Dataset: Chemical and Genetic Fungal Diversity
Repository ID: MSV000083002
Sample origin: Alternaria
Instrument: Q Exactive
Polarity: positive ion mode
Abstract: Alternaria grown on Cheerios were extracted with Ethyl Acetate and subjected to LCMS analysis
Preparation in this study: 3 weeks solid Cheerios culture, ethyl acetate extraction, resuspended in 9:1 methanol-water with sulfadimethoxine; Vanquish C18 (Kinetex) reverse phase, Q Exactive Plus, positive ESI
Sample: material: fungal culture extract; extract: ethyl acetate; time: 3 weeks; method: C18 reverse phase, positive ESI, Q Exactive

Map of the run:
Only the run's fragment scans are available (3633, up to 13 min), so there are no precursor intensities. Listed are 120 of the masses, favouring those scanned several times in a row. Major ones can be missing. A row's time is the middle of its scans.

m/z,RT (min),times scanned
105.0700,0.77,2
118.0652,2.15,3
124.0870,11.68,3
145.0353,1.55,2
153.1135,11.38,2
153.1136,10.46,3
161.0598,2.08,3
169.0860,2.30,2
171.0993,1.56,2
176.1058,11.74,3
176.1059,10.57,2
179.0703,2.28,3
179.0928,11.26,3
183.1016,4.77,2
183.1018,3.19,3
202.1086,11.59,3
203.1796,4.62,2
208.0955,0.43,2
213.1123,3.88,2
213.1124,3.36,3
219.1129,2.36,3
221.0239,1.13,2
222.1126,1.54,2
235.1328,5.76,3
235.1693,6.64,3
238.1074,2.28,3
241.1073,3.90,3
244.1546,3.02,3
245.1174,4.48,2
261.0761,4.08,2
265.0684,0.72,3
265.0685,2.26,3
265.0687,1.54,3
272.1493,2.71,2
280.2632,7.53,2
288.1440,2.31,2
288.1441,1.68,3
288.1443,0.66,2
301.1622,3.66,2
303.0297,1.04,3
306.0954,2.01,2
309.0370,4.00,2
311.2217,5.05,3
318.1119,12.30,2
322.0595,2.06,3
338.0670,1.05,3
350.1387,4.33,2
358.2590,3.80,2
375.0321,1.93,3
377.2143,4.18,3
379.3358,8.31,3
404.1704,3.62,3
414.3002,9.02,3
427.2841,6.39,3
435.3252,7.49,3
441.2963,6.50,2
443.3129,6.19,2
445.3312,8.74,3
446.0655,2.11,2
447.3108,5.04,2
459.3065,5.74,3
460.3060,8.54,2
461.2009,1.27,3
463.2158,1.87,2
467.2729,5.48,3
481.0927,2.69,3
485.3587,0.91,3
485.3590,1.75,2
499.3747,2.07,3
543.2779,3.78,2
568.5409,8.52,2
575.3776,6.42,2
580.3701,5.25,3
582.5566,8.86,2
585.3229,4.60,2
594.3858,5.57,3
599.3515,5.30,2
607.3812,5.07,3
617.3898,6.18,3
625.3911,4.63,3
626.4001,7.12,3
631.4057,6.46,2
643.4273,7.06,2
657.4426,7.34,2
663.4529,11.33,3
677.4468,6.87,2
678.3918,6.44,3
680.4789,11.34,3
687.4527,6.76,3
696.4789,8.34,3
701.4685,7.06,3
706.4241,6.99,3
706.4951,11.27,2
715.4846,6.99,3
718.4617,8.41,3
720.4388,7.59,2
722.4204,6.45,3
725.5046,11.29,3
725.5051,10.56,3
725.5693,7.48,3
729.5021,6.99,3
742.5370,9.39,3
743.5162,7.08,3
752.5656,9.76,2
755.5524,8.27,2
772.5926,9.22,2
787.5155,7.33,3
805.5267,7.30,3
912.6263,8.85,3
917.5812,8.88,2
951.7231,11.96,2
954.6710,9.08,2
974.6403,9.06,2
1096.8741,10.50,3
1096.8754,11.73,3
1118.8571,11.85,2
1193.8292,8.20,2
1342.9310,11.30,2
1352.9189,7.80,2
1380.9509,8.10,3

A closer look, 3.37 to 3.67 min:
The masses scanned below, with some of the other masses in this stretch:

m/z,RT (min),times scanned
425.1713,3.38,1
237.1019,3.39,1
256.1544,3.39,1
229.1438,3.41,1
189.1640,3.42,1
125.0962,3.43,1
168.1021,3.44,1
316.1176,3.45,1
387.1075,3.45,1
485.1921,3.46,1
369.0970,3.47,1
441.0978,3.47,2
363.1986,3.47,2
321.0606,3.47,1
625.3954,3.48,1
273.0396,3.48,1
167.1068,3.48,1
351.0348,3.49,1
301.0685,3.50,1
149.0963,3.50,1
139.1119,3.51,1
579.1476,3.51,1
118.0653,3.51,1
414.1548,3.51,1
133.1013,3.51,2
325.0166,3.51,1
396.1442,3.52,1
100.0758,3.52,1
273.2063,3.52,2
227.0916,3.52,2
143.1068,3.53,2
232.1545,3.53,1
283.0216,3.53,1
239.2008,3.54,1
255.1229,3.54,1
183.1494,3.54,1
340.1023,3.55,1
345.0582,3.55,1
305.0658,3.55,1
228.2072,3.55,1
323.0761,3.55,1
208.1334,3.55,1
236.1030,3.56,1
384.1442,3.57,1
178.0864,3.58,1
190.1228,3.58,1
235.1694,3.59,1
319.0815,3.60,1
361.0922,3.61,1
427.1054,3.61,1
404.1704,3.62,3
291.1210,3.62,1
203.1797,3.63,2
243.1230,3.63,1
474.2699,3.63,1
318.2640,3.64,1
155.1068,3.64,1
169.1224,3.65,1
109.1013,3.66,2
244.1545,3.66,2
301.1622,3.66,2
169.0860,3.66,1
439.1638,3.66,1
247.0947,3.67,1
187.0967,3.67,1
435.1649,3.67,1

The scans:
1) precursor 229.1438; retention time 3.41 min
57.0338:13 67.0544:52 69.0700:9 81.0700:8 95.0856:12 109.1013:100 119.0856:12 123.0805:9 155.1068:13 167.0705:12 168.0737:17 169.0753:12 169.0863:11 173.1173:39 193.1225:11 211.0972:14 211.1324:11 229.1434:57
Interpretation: Likely formula C12H20O4 ([M+H]+, ion C12H21O4+). (p = 0.91).
Peak assignments: 57.0338 C3H5O+; 67.0544 C5H7+; 69.0700 C5H9+; 81.0700 C6H9+; 95.0856 C7H11+; 109.1013 C8H13+; 119.0856 C9H11+; 123.0805 C8H11O+; 155.1068 C9H15O2+ (C3H6O2 lost); 167.0705 C9H11O3+; 169.0863 C9H13O3+ (C3H8O lost); 173.1173 C9H17O3+ (C3H4O lost); 193.1225 C12H17O2+ (2 H2O lost); 211.1324 C12H19O3+ (H2O lost); 229.1434 C12H21O4+ (precursor)

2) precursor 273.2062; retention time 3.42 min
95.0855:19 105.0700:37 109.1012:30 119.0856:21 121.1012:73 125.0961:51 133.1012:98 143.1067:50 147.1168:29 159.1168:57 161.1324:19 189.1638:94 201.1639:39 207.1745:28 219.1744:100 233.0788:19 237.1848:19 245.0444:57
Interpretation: Likely formula C15H28O4 ([M+H]+, ion C15H29O4+). (p = 0.85).
Peak assignments: 95.0855 C7H11+; 105.0700 C8H9+; 109.1012 C8H13+; 119.0856 C9H11+; 121.1012 C9H13+; 125.0961 C8H13O+; 133.1012 C10H13+; 143.1067 C8H15O2+; 147.1168 C11H15+; 159.1168 C12H15+; 161.1324 C12H17+; 189.1638 C14H21+; 201.1639 C15H21+; 207.1745 C14H23O+; 219.1744 C15H23O+ (3 H2O lost); 237.1848 C15H25O2+ (2 H2O lost)

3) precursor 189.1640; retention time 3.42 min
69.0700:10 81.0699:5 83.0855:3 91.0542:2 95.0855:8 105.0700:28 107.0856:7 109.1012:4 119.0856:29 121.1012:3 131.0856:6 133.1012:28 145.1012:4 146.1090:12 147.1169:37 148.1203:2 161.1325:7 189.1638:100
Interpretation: Composition C14H21+; not identified further. (p = 1.00).
Peak assignments: 69.0700 C5H9+; 81.0699 C6H9+; 83.0855 C6H11+; 91.0542 C7H7+ (C7H14 lost); 95.0855 C7H11+ (C7H10 lost); 105.0700 C8H9+ (C6H12 lost); 107.0856 C8H11+ (C6H10 lost); 109.1012 C8H13+ (C6H8 lost); 119.0856 C9H11+ (C5H10 lost); 121.1012 C9H13+ (C5H8 lost); 131.0856 C10H11+ (C4H10 lost); 133.1012 C10H13+ (C4H8 lost); 145.1012 C11H13+ (C3H8 lost); 146.1090 C11H14+•; 147.1169 C11H15+ (C3H6 lost); 161.1325 C12H17+ (C2H4 lost); 189.1638 C14H21+ (precursor)

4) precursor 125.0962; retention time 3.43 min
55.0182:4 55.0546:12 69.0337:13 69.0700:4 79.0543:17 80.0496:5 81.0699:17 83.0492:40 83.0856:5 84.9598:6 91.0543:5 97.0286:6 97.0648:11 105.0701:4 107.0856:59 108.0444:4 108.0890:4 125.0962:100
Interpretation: Composition C8H13O+; not identified further. May be an in-source fragment. (p = 1.00).
Peak assignments: 55.0182 C3H3O+ (C5H10 lost); 55.0546 C4H7+ (C4H6O lost); 69.0337 C4H5O+ (C4H8 lost); 69.0700 C5H9+ (C3H4O lost); 79.0543 C6H7+ (C2H6O lost); 81.0699 C6H9+ (C2H4O lost); 83.0492 C5H7O+ (C3H6 lost); 83.0856 C6H11+ (C2H2O lost); 91.0543 C7H7+; 97.0648 C6H9O+ (C2H4 lost); 107.0856 C8H11+ (H2O lost); 125.0962 C8H13O+ (precursor)

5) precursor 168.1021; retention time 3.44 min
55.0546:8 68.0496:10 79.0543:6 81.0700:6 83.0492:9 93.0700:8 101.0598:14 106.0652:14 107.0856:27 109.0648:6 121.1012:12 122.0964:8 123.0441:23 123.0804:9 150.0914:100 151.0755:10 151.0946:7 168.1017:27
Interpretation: Likely formula C9H13NO2 ([M+H]+, ion C9H14NO2+). (p = 0.98).
Peak assignments: 55.0546 C4H7+; 68.0496 C4H6N+; 79.0543 C6H7+ (C3H7NO2 lost); 81.0700 C6H9+ (C3H5NO2 lost); 83.0492 C5H7O+ (C4H7NO lost); 93.0700 C7H9+ (C2H5NO2 lost); 101.0598 C5H9O2+ (C4H5N lost); 106.0652 C7H8N+ (C2H6O2 lost); 107.0856 C8H11+ (CH3NO2 lost); 109.0648 C7H9O+ (C2H5NO lost); 122.0964 C8H12N+ (CH2O2 lost); 123.0441 C7H7O2+ (C2H7N lost); 123.0804 C8H11O+ (CH3NO lost); 150.0914 C9H12NO+ (H2O lost); 151.0755 C9H11O2+ (NH3 lost); 168.1017 C9H14NO2+ (precursor)
Structure candidates for C9H13NO2 [M+H]+, most likely first: 5-pyrrol-1-ylpentanoic acid, O=C(O)CCCCn1cccc1 (26%); 3-methyl-4-(1H-pyrrol-2-yl)butanoic acid, CC(CC(=O)O)Cc1ccc[nH]1 (4%); not listed (70%)

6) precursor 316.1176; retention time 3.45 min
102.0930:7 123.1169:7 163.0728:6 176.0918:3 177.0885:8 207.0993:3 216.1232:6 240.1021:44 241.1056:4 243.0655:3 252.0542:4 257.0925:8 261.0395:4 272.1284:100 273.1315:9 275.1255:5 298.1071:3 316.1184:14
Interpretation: Tentative composition C17H18NO5+. (p = 0.52).
Peak assignments: 240.1021 C15H14NO2+ (C2H4O3 lost); 272.1284 C16H18NO3+ (CO2 lost); 316.1184 C17H18NO5+ (precursor)

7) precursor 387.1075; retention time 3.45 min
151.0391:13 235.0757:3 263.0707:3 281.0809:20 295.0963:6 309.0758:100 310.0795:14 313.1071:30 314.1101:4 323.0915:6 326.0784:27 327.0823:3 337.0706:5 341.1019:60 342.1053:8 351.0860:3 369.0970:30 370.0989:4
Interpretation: Likely formula C20H18O8 ([M+H]+, ion C20H19O8+). (p = 0.98).
Peak assignments: 151.0391 C8H7O3+; 281.0809 C17H13O4+; 295.0963 C18H15O4+ (C2H4O4 lost); 309.0758 C18H13O5+ (C2H6O3 lost); 313.1071 C18H17O5+ (C2H2O3 lost); 323.0915 C19H15O5+ (CH2O2 + H2O lost); 326.0784 C18H14O6+•; 337.0706 C19H13O6+; 341.1019 C19H17O6+ (CH2O2 lost); 369.0970 C20H17O7+ (H2O lost)

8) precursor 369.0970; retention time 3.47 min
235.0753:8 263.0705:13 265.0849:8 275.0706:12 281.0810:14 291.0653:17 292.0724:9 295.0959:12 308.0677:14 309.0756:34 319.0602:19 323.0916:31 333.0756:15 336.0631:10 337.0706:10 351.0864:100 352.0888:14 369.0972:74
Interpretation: Appears at about the same time as scan 7, and together they fit one molecule, C20H18O8, as [M+H]+ there and [M+H-H2O]+ here. So this ion is probably C20H17O7+.
Peak assignments: 235.0753 C16H11O2+; 263.0705 C17H11O3+; 265.0849 C17H13O3+; 275.0706 C18H11O3+ (C2H6O4 lost); 281.0810 C17H13O4+ (C3H4O3 lost); 291.0653 C18H11O4+ (C2H6O3 lost); 295.0959 C18H15O4+ (C2H2O3 lost); 308.0677 C18H12O5+•; 309.0756 C18H13O5+ (C2H4O2 lost); 319.0602 C19H11O5+; 323.0916 C19H15O5+ (CH2O2 lost); 333.0756 C20H13O5+ (2 H2O lost); 337.0706 C19H13O6+ (CH4O lost); 351.0864 C20H15O6+ (H2O lost); 369.0972 C20H17O7+ (precursor)

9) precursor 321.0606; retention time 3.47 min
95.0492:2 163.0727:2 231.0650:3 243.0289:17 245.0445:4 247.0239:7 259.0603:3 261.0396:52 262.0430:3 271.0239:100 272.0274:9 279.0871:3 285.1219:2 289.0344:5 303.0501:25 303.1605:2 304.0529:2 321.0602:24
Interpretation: Likely formula C15H12O8 ([M+H]+, ion C15H13O8+). (p = 0.92).
Peak assignments: 243.0289 C13H7O5+ (C2H6O3 lost); 245.0445 C13H9O5+ (C2H4O3 lost); 247.0239 C12H7O6+ (C3H6O2 lost); 261.0396 C13H9O6+ (C2H4O2 lost); 289.0344 C14H9O7+ (CH4O lost); 303.0501 C15H11O7+ (H2O lost); 321.0602 C15H13O8+ (precursor)
Structure candidates for C15H12O8 [M+H]+, most likely first: COC(=O)C1OC(=O)c2c(cc3oc(C)cc(=O)c3c2O)C1O (24%); COC(=O)C1(O)c2c(oc3cccc(O)c3c2=O)OC=CC1O (in silico) (3%); not listed (73%)

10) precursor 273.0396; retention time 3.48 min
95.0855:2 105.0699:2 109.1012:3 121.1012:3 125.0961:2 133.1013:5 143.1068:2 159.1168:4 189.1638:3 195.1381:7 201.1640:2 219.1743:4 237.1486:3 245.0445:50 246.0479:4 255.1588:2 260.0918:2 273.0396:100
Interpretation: Likely formula C14H8O6 ([M+H]+, ion C14H9O6+). (p = 0.77).
Peak assignments: 245.0445 C13H9O5+ (CO lost); 273.0396 C14H9O6+ (precursor)
Structure candidates for C14H8O6 [M+H]+, most likely first: 1,4,5,8-tetrahydroxyanthraquinone, O=C1c2c(O)ccc(O)c2C(=O)c2c(O)ccc(O)c21 (10%); Canarione, Cc1cc(=O)c2c(O)c3c(cc2o1)C(=O)C(=O)CC3=O (5%); not listed (85%)

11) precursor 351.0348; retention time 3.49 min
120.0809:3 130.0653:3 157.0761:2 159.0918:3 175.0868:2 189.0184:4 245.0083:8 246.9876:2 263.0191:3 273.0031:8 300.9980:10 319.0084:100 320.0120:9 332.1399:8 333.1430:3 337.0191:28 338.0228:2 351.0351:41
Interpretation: Likely formula C15H10O10 ([M+H]+, ion C15H11O10+). (p = 0.95).
Peak assignments: 337.0191 C14H9O10+ (CH2 lost); 351.0351 C15H11O10+ (precursor)

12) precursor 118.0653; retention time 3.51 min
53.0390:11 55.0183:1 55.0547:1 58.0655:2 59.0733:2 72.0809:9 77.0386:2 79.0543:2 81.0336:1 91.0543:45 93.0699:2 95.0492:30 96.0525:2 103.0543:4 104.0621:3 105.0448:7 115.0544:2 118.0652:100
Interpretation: Composition C8H8N+; not identified further. (p = 1.00).
Peak assignments: 53.0390 C4H5+ (C4H3N lost); 77.0386 C6H5+ (C2H3N lost); 79.0543 C6H7+ (C2HN lost); 91.0543 C7H7+ (HCN lost); 118.0652 C8H8N+ (precursor)

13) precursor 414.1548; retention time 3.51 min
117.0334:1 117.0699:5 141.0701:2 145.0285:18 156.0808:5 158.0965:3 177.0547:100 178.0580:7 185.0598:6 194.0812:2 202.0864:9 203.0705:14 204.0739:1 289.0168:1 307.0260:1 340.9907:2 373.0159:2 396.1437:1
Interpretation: Composition C22H24NO7+; not identified further. (p = 0.95). Likely class: Cinnamic acids and derivatives.
Peak assignments: 117.0699 C9H9+; 145.0285 C9H5O2+; 156.0808 C11H10N+; 177.0547 C10H9O3+; 185.0598 C12H9O2+; 202.0864 C12H12NO2+; 203.0705 C12H11O3+

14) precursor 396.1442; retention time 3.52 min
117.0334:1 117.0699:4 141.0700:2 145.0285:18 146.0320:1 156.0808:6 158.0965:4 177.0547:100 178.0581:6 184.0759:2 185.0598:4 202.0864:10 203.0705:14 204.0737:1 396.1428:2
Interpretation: Tentative composition C22H22NO6+. (p = 0.81). Likely class: Cinnamic acids and derivatives.
Peak assignments: 117.0699 C9H9+; 145.0285 C9H5O2+; 156.0808 C11H10N+; 177.0547 C10H9O3+; 185.0598 C12H9O2+; 202.0864 C12H12NO2+; 203.0705 C12H11O3+; 396.1428 C22H22NO6+ (precursor)

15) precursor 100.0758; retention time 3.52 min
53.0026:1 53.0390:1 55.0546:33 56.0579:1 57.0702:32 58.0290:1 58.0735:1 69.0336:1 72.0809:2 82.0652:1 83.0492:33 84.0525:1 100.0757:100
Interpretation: Composition C5H10NO+; not identified further. (p = 1.00).
Peak assignments: 55.0546 C4H7+ (CH3NO lost); 57.0702 C4H9+ (HNCO lost); 58.0290 C2H4NO+ (C3H6 lost); 72.0809 C4H10N+ (CO lost); 83.0492 C5H7O+ (NH3 lost); 100.0757 C5H10NO+ (precursor)

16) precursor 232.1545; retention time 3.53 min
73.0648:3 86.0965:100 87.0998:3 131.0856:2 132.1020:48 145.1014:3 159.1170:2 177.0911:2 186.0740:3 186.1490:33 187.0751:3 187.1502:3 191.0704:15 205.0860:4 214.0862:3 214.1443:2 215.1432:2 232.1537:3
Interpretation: Composition C11H22NO4+; not identified further. (p = 1.00). Likely class: Carboxylic acids and derivatives.
Peak assignments: 86.0965 C5H12N+; 132.1020 C6H14NO2+; 186.1490 C10H20NO2+ (CH2O2 lost); 232.1537 C11H22NO4+ (precursor)

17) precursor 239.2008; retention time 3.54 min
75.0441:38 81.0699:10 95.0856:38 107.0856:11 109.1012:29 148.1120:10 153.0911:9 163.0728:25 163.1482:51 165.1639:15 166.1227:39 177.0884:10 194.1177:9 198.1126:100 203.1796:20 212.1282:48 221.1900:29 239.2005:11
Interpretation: Likely formula C15H26O2 ([M+H]+, ion C15H27O2+). (p = 0.74).
Peak assignments: 75.0441 C3H7O2+; 81.0699 C6H9+; 95.0856 C7H11+; 107.0856 C8H11+; 109.1012 C8H13+; 153.0911 C9H13O2+ (C6H14 lost); 163.1482 C12H19+ (C3H8O2 lost); 165.1639 C12H21+ (C3H6O2 lost); 203.1796 C15H23+ (2 H2O lost); 221.1900 C15H25O+ (H2O lost); 239.2005 C15H27O2+ (precursor)

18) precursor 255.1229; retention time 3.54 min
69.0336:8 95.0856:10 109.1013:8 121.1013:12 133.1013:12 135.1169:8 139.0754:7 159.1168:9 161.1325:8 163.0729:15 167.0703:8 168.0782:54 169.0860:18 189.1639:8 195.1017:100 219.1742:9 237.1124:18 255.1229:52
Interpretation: Likely formula C13H18O5 ([M+H]+, ion C13H19O5+). (p = 0.99).
Peak assignments: 69.0336 C4H5O+; 95.0856 C7H11+; 109.1013 C8H13+; 121.1013 C9H13+; 133.1013 C10H13+; 135.1169 C10H15+; 139.0754 C8H11O2+; 159.1168 C12H15+ (CH4O5 lost); 167.0703 C9H11O3+ (C4H8O2 lost); 168.0782 C9H12O3+•; 169.0860 C9H13O3+ (C4H6O2 lost); 195.1017 C11H15O3+ (C2H4O2 lost); 237.1124 C13H17O4+ (H2O lost); 255.1229 C13H19O5+ (precursor)

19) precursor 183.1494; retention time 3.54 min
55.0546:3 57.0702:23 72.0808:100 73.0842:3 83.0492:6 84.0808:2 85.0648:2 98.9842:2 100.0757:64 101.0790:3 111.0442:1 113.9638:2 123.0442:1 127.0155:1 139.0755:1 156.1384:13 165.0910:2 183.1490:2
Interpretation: Composition C10H19N2O+; not identified further. (p = 1.00).
Peak assignments: 57.0702 C4H9+; 72.0808 C4H10N+; 83.0492 C5H7O+; 100.0757 C5H10NO+ (C5H9N lost); 156.1384 C9H18NO+ (HCN lost); 183.1490 C10H19N2O+ (precursor)

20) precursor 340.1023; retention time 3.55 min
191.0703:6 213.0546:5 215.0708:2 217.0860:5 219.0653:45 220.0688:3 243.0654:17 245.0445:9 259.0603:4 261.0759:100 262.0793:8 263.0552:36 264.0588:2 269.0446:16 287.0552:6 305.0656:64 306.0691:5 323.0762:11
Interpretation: Likely formula C15H14O8 ([M+NH4]+, ion C15H18NO8+). (p = 0.99).
Peak assignments: 191.0703 C11H11O3+; 213.0546 C13H9O3+; 217.0860 C13H13O3+; 219.0653 C12H11O4+; 243.0654 C14H11O4+; 245.0445 C13H9O5+; 259.0603 C14H11O5+; 261.0759 C14H13O5+ (CH5NO3 lost); 263.0552 C13H11O6+ (C2H7NO2 lost); 269.0446 C15H9O5+; 287.0552 C15H11O6+ (2 H2O + NH3 lost); 305.0656 C15H13O7+ (H2O + NH3 lost); 323.0762 C15H15O8+ (NH3 lost)
Structure candidates for C15H14O8 [M+NH4]+, most likely first: COc1cc(O)c(C(=O)O)c(C2=CC(=O)OC2(C)CC(=O)O)c1 (30%); COc1cc(O)c2c(c1)C1(CC(=O)O)OC(=O)CC1(C)OC2=O (16%); COc1cc(O)c2c(c1)C(=CC(=O)O)C(C)(CC(=O)O)OC2=O (14%); COc1cc(O)c2c(c1)C1(CC(=O)OC1(C)CC(=O)O)OC2=O (6%); not listed (34%)

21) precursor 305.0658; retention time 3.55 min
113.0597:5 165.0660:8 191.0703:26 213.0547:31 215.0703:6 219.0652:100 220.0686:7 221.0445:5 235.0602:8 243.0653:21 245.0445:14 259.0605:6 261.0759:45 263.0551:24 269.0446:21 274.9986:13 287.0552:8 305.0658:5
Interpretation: Elutes with scan 20, and the two masses fit one molecule, C15H14O8, as [M+NH4]+ there and [M+H-H2O]+ here. The ion is then C15H13O7+.
Peak assignments: 191.0703 C11H11O3+; 213.0547 C13H9O3+ (C2H4O4 lost); 215.0703 C13H11O3+ (C2H2O4 lost); 219.0652 C12H11O4+ (C3H2O3 lost); 221.0445 C11H9O5+ (C4H4O2 lost); 235.0602 C12H11O5+ (C3H2O2 lost); 243.0653 C14H11O4+ (CH2O3 lost); 245.0445 C13H9O5+ (C2H4O2 lost); 259.0605 C14H11O5+ (CH2O2 lost); 261.0759 C14H13O5+ (CO2 lost); 263.0551 C13H11O6+ (C2H2O lost); 269.0446 C15H9O5+ (2 H2O lost); 287.0552 C15H11O6+ (H2O lost); 305.0658 C15H13O7+ (precursor)

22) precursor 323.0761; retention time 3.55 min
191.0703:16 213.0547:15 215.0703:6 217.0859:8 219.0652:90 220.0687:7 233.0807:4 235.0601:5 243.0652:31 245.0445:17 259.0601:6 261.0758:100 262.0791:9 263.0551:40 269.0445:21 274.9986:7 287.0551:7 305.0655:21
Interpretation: Appears at about the same time as scan 20, and the two masses fit one molecule, C15H14O8, as [M+NH4]+ there and [M+H]+ here. That would make the ion C15H15O8+.
Peak assignments: 191.0703 C11H11O3+; 213.0547 C13H9O3+; 215.0703 C13H11O3+; 217.0859 C13H13O3+; 219.0652 C12H11O4+; 233.0807 C13H13O4+ (C2H2O4 lost); 235.0601 C12H11O5+ (C3H4O3 lost); 243.0652 C14H11O4+ (CH4O4 lost); 245.0445 C13H9O5+ (C2H6O3 lost); 259.0601 C14H11O5+ (CH2O2 + H2O lost); 261.0758 C14H13O5+ (CH2O3 lost); 263.0551 C13H11O6+ (C2H4O2 lost); 269.0445 C15H9O5+ (3 H2O lost); 287.0551 C15H11O6+ (2 H2O lost); 305.0655 C15H13O7+ (H2O lost)
Structure candidates for C15H14O8 [M+H]+, most likely first: COc1cc(O)c(C(=O)O)c(C2=CC(=O)OC2(C)CC(=O)O)c1 (32%); COc1cc(O)c2c(c1)C1(CC(=O)O)OC(=O)CC1(C)OC2=O (8%); COc1cc(O)c2c(c1)C(=CC(=O)O)C(C)(CC(=O)O)OC2=O (6%); not listed (54%)

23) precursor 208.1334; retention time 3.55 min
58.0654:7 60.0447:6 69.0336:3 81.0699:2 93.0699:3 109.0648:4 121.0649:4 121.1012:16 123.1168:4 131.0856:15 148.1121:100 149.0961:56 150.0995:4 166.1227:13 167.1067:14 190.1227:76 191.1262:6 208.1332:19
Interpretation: Composition C12H18NO2+; not identified further. (p = 1.00).
Peak assignments: 58.0654 C3H8N+; 60.0447 C2H6NO+; 109.0648 C7H9O+ (C5H9NO lost); 121.1012 C9H13+ (C3H5NO2 lost); 131.0856 C10H11+ (C2H7NO2 lost); 148.1121 C10H14N+ (C2H4O2 lost); 149.0961 C10H13O+ (C2H5NO lost); 166.1227 C10H16NO+ (C2H2O lost); 167.1067 C10H15O2+ (C2H3N lost); 190.1227 C12H16NO+ (H2O lost); 208.1332 C12H18NO2+ (precursor)

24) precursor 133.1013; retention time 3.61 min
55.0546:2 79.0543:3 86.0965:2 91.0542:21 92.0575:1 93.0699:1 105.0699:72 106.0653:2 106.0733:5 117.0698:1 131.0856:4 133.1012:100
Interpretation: Composition C10H13+; not identified further. (p = 1.00).
Peak assignments: 79.0543 C6H7+ (C4H6 lost); 91.0542 C7H7+ (C3H6 lost); 105.0699 C8H9+ (C2H4 lost); 133.1012 C10H13+ (precursor)

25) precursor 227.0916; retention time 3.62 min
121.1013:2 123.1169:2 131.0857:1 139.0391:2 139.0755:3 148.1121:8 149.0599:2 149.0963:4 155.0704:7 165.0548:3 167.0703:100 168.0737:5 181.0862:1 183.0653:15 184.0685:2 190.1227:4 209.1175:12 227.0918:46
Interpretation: Likely formula C11H14O5 ([M+H]+, ion C11H15O5+). (p = 0.91).
Peak assignments: 149.0963 C10H13O+ (CH2O4 lost); 155.0704 C8H11O3+ (C3H4O2 lost); 167.0703 C9H11O3+ (C2H4O2 lost); 183.0653 C9H11O4+ (C2H4O lost); 227.0918 C11H15O5+ (precursor)

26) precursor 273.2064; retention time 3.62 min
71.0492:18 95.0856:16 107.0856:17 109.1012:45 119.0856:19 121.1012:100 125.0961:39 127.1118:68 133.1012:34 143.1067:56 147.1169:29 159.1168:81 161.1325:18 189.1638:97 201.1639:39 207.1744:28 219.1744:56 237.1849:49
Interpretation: Composition C15H29O4+; not identified further. (p = 1.00).
Peak assignments: 71.0492 C4H7O+; 95.0856 C7H11+; 107.0856 C8H11+; 109.1012 C8H13+; 119.0856 C9H11+; 121.1012 C9H13+; 125.0961 C8H13O+; 127.1118 C8H15O+; 133.1012 C10H13+; 143.1067 C8H15O2+; 147.1169 C11H15+; 159.1168 C12H15+; 161.1325 C12H17+; 189.1638 C14H21+; 201.1639 C15H21+; 207.1744 C14H23O+; 219.1744 C15H23O+ (3 H2O lost); 237.1849 C15H25O2+ (2 H2O lost)

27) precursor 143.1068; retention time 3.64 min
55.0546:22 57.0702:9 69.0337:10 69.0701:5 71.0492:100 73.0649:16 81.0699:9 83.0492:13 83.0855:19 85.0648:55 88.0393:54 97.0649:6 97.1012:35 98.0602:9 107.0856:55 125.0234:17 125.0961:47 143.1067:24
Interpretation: Composition C8H15O2+; not identified further. (p = 0.99).
Peak assignments: 55.0546 C4H7+ (C4H8O2 lost); 57.0702 C4H9+ (C4H6O2 lost); 69.0337 C4H5O+ (C4H10O lost); 69.0701 C5H9+ (C3H6O2 lost); 71.0492 C4H7O+ (C4H8O lost); 73.0649 C4H9O+ (C4H6O lost); 81.0699 C6H9+ (C2H6O2 lost); 83.0492 C5H7O+ (C3H8O lost); 83.0855 C6H11+ (C2H4O2 lost); 85.0648 C5H9O+ (C3H6O lost); 97.0649 C6H9O+ (C2H6O lost); 97.1012 C7H13+ (CH2O2 lost); 107.0856 C8H11+ (2 H2O lost); 125.0961 C8H13O+ (H2O lost); 143.1067 C8H15O2+ (precursor)

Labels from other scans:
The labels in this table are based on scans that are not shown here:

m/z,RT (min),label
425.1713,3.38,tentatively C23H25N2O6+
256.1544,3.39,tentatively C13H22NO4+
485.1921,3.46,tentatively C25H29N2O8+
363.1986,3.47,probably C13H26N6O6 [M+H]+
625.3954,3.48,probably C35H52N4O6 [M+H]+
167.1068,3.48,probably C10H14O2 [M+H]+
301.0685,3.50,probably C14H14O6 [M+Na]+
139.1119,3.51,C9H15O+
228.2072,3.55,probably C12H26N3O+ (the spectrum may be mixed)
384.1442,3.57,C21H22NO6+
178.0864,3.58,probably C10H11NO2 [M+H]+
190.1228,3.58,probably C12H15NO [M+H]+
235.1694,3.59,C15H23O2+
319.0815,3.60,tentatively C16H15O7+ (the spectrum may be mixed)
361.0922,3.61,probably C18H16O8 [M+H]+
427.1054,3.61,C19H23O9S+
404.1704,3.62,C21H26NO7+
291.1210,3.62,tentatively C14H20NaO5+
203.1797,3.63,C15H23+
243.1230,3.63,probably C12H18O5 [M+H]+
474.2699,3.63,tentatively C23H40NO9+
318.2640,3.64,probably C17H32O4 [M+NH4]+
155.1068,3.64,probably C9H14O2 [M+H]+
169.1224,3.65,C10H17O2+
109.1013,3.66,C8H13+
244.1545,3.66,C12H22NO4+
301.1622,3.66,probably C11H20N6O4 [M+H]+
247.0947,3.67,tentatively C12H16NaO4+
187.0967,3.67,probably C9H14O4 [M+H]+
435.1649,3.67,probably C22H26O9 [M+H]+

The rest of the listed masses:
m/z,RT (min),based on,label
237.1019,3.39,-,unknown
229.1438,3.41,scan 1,probably C12H20O4 [M+H]+
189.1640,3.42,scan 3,C14H21+
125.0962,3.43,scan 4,C8H13O+
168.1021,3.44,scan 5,probably C9H13NO2 [M+H]+
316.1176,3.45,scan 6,tentatively C17H18NO5+
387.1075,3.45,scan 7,probably C20H18O8 [M+H]+
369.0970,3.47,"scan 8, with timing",probably [M+H-H2O]+ of the molecule that gives 387.1075 (C20H18O8)
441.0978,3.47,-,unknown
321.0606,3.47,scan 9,probably C15H12O8 [M+H]+
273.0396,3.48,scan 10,probably C14H8O6 [M+H]+
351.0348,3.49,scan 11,probably C15H10O10 [M+H]+
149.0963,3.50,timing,probably [M+H-H2O]+ of the molecule that gives 167.1068 (C10H14O2)
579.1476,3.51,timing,probably [2M+Na]+ of the molecule that gives 301.0685 (C14H14O6)
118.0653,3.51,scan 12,C8H8N+
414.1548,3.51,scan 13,C22H24NO7+
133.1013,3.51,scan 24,C10H13+
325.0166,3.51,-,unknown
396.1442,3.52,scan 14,tentatively C22H22NO6+
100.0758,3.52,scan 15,C5H10NO+
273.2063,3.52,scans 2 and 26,probably C15H28O4 [M+H]+
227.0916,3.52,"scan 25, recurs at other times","probably C11H14O5 [M+H]+ (perhaps background, or a peak's tail)"
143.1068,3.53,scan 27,C8H15O2+
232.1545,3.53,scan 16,C11H22NO4+
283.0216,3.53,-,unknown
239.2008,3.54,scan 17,probably C15H26O2 [M+H]+
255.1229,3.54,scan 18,probably C13H18O5 [M+H]+
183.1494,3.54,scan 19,C10H19N2O+
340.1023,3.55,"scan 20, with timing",probably [M+NH4]+ of the molecule that gives 323.0761 (C15H14O8)
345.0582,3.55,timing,probably [M+Na]+ of the molecule that gives 323.0761 (C15H14O8)
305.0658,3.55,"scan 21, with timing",probably [M+H-H2O]+ of the molecule that gives 323.0761 (C15H14O8)
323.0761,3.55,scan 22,probably C15H14O8 [M+H]+
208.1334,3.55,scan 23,C12H18NO2+
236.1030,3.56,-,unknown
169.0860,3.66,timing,probably [M+H-H2O]+ of the molecule that gives 187.0967 (C9H14O4)
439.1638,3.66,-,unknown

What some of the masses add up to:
- At 3.45 min, 2 masses probably come from one molecule, C20H18O8: 387.1075 [M+H]+ and 369.0970 [M+H-H2O]+.
- At 3.48 min, 2 masses probably come from one molecule, C10H14O2: 167.1068 [M+H]+ and 149.0963 [M+H-H2O]+.
- At 3.50 min, 2 masses probably come from one molecule, C14H14O6: 301.0685 [M+Na]+ and 579.1476 [2M+Na]+.
- At 3.55 min, 4 masses probably come from one molecule, C15H14O8: 323.0761 [M+H]+, 345.0582 [M+Na]+, 340.1023 [M+NH4]+ and 305.0658 [M+H-H2O]+.
- At 3.67 min, 2 masses probably come from one molecule, C9H14O4: 187.0967 [M+H]+ and 169.0860 [M+H-H2O]+.